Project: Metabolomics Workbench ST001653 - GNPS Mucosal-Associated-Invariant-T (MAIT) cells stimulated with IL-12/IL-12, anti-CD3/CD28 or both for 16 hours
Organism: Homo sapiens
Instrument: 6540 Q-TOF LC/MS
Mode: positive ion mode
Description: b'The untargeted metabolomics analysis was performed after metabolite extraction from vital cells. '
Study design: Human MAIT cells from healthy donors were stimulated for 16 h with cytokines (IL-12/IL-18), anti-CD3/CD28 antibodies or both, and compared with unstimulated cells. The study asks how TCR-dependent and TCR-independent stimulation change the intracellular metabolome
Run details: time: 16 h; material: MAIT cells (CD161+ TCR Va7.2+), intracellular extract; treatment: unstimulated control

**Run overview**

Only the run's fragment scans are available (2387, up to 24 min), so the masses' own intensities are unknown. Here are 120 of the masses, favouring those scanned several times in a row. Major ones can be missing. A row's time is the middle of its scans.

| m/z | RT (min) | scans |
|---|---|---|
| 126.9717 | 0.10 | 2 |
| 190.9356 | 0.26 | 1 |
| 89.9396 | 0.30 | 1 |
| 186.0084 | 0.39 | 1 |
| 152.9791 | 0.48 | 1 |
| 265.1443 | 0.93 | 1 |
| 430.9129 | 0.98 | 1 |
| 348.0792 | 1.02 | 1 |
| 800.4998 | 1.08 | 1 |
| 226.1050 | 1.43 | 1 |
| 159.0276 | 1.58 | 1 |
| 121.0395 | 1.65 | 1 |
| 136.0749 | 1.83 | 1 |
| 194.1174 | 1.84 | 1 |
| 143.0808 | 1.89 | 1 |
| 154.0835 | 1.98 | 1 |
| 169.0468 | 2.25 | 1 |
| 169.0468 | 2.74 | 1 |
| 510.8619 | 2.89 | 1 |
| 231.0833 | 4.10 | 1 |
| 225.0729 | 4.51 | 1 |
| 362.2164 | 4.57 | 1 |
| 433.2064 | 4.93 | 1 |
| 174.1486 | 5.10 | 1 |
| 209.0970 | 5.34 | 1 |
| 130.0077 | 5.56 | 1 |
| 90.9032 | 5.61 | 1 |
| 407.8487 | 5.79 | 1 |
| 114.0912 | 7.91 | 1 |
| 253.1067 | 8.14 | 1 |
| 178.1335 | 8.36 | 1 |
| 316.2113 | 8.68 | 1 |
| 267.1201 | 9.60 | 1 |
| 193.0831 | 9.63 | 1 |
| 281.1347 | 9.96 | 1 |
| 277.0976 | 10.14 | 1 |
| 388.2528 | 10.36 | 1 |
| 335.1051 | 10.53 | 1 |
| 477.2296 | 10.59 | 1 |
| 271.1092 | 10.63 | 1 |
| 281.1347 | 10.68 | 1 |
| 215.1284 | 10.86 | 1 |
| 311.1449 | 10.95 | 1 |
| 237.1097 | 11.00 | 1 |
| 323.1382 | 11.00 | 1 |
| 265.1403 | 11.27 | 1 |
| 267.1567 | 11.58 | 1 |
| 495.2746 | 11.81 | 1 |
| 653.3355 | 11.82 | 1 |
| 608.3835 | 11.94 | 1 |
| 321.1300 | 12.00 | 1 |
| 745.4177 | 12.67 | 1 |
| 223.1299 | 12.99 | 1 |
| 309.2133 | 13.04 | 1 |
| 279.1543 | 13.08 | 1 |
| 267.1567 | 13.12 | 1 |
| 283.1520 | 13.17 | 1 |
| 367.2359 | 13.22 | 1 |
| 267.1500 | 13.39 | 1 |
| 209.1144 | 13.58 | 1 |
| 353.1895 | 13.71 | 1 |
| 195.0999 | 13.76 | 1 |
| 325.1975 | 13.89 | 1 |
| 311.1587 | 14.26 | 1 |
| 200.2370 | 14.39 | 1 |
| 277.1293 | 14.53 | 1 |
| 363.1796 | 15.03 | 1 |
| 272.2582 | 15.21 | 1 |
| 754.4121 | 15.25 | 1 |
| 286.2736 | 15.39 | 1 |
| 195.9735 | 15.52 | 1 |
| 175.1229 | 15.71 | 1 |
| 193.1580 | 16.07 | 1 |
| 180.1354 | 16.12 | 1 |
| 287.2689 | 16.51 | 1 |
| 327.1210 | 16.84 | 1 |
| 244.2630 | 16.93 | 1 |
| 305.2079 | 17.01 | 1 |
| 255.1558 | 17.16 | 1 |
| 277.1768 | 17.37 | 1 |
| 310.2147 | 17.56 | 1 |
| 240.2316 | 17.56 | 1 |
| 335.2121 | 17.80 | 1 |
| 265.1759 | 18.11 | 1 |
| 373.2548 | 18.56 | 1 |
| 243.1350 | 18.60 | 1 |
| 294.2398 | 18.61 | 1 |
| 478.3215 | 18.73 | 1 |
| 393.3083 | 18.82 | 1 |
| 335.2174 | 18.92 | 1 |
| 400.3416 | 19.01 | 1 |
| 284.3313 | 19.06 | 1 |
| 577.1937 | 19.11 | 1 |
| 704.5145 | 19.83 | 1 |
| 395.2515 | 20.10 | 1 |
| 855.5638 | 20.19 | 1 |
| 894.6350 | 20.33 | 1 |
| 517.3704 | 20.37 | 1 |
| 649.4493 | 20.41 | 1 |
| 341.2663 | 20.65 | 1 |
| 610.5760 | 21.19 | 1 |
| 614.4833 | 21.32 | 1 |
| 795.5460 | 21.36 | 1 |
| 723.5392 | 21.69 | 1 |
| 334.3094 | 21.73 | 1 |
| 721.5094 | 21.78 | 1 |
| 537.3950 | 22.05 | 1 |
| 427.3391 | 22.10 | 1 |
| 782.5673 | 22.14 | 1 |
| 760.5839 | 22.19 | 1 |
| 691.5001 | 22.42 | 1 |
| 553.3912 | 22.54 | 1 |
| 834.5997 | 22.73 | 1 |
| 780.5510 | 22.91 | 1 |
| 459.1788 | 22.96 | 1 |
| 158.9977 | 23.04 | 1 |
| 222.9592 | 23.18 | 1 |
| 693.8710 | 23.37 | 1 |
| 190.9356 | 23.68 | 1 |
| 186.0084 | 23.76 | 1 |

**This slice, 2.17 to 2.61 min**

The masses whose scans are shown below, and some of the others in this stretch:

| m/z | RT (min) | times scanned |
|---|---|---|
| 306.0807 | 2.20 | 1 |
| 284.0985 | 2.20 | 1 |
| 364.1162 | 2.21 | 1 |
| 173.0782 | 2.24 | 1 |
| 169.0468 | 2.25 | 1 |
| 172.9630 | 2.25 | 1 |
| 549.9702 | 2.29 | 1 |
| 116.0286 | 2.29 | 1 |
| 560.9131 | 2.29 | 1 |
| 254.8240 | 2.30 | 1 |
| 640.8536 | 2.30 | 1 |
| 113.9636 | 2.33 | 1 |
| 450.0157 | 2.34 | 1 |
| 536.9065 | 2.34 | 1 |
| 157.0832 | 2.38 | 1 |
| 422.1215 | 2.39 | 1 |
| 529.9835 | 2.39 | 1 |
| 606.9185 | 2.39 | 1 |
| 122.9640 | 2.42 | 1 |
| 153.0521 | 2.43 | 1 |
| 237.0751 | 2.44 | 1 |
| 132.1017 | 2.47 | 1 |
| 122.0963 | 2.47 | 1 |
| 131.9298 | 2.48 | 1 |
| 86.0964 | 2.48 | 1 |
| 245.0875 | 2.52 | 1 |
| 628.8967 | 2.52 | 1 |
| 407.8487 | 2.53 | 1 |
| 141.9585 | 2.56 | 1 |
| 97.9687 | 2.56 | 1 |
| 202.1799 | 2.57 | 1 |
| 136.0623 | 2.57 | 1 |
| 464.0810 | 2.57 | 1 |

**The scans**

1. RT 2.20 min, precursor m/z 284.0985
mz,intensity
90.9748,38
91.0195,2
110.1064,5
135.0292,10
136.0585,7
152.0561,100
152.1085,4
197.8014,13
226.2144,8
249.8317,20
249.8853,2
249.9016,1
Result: Ion formula probably C10H14N5O5+. (p = 0.63).
Candidates for C10H13N5O5 [M+H]+, with the chance of each:
Crotonoside, Nc1nc(O)nc2c1ncn2C1OC(CO)C(O)C1O, p=18%
none of these, p=82%
Peaks:
152.0561: C5H6N5O+ (C5H8O4 lost)

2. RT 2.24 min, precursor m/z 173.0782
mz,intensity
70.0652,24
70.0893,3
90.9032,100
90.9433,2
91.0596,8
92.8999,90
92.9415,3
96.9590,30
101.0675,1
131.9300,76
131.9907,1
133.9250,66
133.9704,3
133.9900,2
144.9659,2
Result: Reads as inorganic or metal-containing ion. (p = 0.80)

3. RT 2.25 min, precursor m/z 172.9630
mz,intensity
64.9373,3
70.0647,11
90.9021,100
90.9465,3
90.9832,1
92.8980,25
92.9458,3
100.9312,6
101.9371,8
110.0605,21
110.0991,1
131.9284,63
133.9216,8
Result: Reads as inorganic or metal-containing ion. (p = 0.65)

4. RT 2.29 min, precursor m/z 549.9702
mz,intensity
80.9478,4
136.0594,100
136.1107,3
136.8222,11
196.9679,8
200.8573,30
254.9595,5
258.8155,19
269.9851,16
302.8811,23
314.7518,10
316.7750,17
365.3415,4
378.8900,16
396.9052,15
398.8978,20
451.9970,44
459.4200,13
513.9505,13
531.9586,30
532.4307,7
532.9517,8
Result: Ion formula probably C17H13BrN9O4S2+.

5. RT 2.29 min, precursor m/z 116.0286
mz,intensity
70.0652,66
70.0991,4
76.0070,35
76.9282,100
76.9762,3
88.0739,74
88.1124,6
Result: Unknown.

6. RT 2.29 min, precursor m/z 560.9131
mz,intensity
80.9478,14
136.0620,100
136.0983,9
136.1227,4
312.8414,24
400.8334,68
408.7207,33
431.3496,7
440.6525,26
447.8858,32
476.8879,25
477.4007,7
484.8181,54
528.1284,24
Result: Reads as inorganic or metal-containing ion. (p = 0.65)

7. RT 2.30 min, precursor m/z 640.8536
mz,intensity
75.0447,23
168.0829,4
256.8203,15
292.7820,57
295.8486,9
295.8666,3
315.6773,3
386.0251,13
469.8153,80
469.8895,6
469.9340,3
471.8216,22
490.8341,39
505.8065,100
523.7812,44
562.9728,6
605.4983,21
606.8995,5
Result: Reads as inorganic or metal-containing ion. (p = 0.65)

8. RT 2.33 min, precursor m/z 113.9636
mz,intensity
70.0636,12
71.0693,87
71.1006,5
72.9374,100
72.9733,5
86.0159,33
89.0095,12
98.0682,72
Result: Reads as inorganic or metal-containing ion. A better scan would help confirm this. (p = 0.78)

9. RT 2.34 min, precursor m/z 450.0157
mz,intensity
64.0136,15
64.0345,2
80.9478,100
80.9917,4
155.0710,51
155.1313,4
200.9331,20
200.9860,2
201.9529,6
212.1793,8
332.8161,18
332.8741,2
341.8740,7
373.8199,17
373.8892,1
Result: Reads as inorganic or metal-containing ion. (p = 0.65)

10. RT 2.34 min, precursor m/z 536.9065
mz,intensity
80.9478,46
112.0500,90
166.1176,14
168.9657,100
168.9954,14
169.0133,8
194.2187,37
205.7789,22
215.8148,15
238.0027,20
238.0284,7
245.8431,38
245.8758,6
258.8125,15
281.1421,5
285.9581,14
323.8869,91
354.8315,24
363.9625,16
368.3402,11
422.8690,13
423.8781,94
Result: Reads as inorganic or metal-containing ion. (p = 0.65)

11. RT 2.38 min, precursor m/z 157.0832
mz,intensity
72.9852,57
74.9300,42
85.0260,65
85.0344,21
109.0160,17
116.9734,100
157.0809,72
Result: Reads as inorganic or metal-containing ion. A better scan would help confirm this. (p = 0.71)

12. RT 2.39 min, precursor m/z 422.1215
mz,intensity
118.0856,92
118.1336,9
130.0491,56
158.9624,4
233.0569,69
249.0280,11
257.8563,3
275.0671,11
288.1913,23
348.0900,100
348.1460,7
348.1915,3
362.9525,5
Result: Unassigned.

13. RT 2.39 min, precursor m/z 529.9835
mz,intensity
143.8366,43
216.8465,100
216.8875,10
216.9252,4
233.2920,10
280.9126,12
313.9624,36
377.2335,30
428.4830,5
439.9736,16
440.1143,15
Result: Reads as inorganic or metal-containing ion. (p = 0.65)

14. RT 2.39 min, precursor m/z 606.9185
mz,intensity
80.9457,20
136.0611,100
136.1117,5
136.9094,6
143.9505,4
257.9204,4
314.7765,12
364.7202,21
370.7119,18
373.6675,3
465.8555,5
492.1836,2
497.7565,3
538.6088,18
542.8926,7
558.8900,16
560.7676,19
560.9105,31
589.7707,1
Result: Reads as inorganic or metal-containing ion. (p = 0.65)

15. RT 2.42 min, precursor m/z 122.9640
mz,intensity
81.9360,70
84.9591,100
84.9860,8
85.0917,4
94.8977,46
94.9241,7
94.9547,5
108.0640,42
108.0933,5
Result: Reads as inorganic or metal-containing ion. (p = 0.65)

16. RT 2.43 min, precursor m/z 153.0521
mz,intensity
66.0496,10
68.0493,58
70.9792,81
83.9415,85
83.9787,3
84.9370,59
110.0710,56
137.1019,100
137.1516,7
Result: Unknown.

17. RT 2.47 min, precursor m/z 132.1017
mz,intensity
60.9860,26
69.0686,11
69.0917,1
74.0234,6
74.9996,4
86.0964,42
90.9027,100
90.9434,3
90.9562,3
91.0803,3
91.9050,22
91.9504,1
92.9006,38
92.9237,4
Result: Likely formula C6H13NO2 ([M+H]+, ion C6H14NO2+). Some main peaks are unassigned, so the spectrum may be mixed.

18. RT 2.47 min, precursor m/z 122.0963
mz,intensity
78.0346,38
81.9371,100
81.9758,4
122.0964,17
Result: Likely formula C8H11N ([M+H]+, ion C8H12N+). Some main peaks are unassigned, so the spectrum may be mixed.

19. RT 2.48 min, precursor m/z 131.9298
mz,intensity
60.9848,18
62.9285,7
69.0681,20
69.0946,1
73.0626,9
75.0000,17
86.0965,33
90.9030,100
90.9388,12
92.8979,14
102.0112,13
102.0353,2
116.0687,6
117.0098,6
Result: Reads as inorganic or metal-containing ion. (p = 0.80)

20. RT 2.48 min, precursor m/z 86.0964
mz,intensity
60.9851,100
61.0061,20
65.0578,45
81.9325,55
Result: Composition C5H12N+; not identified further. Some main peaks are unassigned, so the spectrum may be mixed.

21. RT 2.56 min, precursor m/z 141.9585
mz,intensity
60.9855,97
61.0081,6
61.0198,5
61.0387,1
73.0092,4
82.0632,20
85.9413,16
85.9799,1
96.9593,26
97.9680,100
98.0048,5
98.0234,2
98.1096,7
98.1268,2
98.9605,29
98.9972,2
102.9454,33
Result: Reads as inorganic or metal-containing ion. (p = 0.80)

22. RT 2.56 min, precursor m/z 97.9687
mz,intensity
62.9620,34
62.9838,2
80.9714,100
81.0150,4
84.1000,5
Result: Reads as inorganic or metal-containing ion. A better scan would help confirm this. (p = 0.78)

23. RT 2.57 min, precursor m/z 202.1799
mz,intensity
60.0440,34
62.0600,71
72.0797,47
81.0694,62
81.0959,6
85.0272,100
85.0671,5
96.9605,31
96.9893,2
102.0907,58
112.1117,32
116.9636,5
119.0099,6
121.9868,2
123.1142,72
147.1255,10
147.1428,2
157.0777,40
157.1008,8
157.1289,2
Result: Composition C11H24NO2+; not identified further.

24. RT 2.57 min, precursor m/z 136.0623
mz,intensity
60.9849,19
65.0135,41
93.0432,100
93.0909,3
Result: Ion formula probably C5H6N5+. Some main peaks are unassigned, so the spectrum may be mixed.

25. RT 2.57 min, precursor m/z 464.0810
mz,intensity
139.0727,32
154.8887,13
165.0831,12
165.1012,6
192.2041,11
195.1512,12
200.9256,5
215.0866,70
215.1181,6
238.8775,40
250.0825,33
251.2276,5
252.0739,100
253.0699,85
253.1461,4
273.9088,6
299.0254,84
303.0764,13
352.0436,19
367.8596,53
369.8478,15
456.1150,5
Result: [M+H]+ of C14H18N5O11P, probably N(6)-(1,2-dicarboxyethyl)-AMP, O=C(O)CC(Nc1ncnc2c1ncn2C1OC(COP(=O)(O)O)C(O)C1O)C(=O)O. (p = 0.77).
Candidates for C14H18N5O11P [M+H]+, with the chance of each:
N(6)-(1,2-dicarboxyethyl)-AMP, O=C(O)CC(Nc1ncnc2c1ncn2C1OC(COP(=O)(O)O)C(O)C1O)C(=O)O, p=77%
none of these, p=23%
Peaks:
215.1181: C13H15N2O+
165.1012: C9H13N2O+

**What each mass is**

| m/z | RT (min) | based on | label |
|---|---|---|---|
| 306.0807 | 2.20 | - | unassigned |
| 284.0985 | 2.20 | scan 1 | tentatively C10H14N5O5+ |
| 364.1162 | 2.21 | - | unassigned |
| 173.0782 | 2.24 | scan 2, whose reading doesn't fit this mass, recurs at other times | unassigned (perhaps background, or a peak's tail) |
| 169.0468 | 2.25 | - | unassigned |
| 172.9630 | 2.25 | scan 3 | probably an inorganic or metal-containing ion |
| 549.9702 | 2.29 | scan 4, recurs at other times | tentatively C17H13BrN9O4S2+ (perhaps background, or a peak's tail) |
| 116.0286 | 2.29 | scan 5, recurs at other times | unassigned (perhaps background, or a peak's tail) |
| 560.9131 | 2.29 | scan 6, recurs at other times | probably an inorganic or metal-containing ion (perhaps background, or a peak's tail) |
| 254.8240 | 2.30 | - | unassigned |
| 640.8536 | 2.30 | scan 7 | probably an inorganic or metal-containing ion |
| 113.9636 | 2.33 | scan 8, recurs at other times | probably an inorganic or metal-containing ion (perhaps background, or a peak's tail) |
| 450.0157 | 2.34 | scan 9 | probably an inorganic or metal-containing ion |
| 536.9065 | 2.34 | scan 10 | probably an inorganic or metal-containing ion |
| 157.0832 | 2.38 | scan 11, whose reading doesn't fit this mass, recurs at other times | unassigned (perhaps background, or a peak's tail) |
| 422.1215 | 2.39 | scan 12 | unassigned |
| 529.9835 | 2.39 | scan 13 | probably an inorganic or metal-containing ion |
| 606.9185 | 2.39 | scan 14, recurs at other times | probably an inorganic or metal-containing ion (perhaps background, or a peak's tail) |
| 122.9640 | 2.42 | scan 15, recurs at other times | probably an inorganic or metal-containing ion (perhaps background, or a peak's tail) |
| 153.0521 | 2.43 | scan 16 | unassigned |
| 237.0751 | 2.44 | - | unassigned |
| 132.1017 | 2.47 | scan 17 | probably C6H13NO2 [M+H]+ (the spectrum may be mixed) |
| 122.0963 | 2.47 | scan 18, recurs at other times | probably C8H11N [M+H]+ (the spectrum may be mixed) (perhaps background, or a peak's tail) |
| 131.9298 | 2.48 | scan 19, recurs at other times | probably an inorganic or metal-containing ion (perhaps background, or a peak's tail) |
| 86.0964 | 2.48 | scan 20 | probably C5H12N+ (the spectrum may be mixed) |
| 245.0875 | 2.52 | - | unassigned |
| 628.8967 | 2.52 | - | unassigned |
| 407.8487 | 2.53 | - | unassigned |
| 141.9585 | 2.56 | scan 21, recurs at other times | probably an inorganic or metal-containing ion (perhaps background, or a peak's tail) |
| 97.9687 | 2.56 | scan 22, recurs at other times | probably an inorganic or metal-containing ion (perhaps background, or a peak's tail) |
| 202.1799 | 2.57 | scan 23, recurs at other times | probably C11H24NO2+ (perhaps background, or a peak's tail) |
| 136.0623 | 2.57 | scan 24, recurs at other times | tentatively C5H6N5+ (the spectrum may be mixed) (perhaps background, or a peak's tail) |
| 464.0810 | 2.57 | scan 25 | likely N(6)-(1,2-dicarboxyethyl)-AMP, C14H18N5O11P [M+H]+ |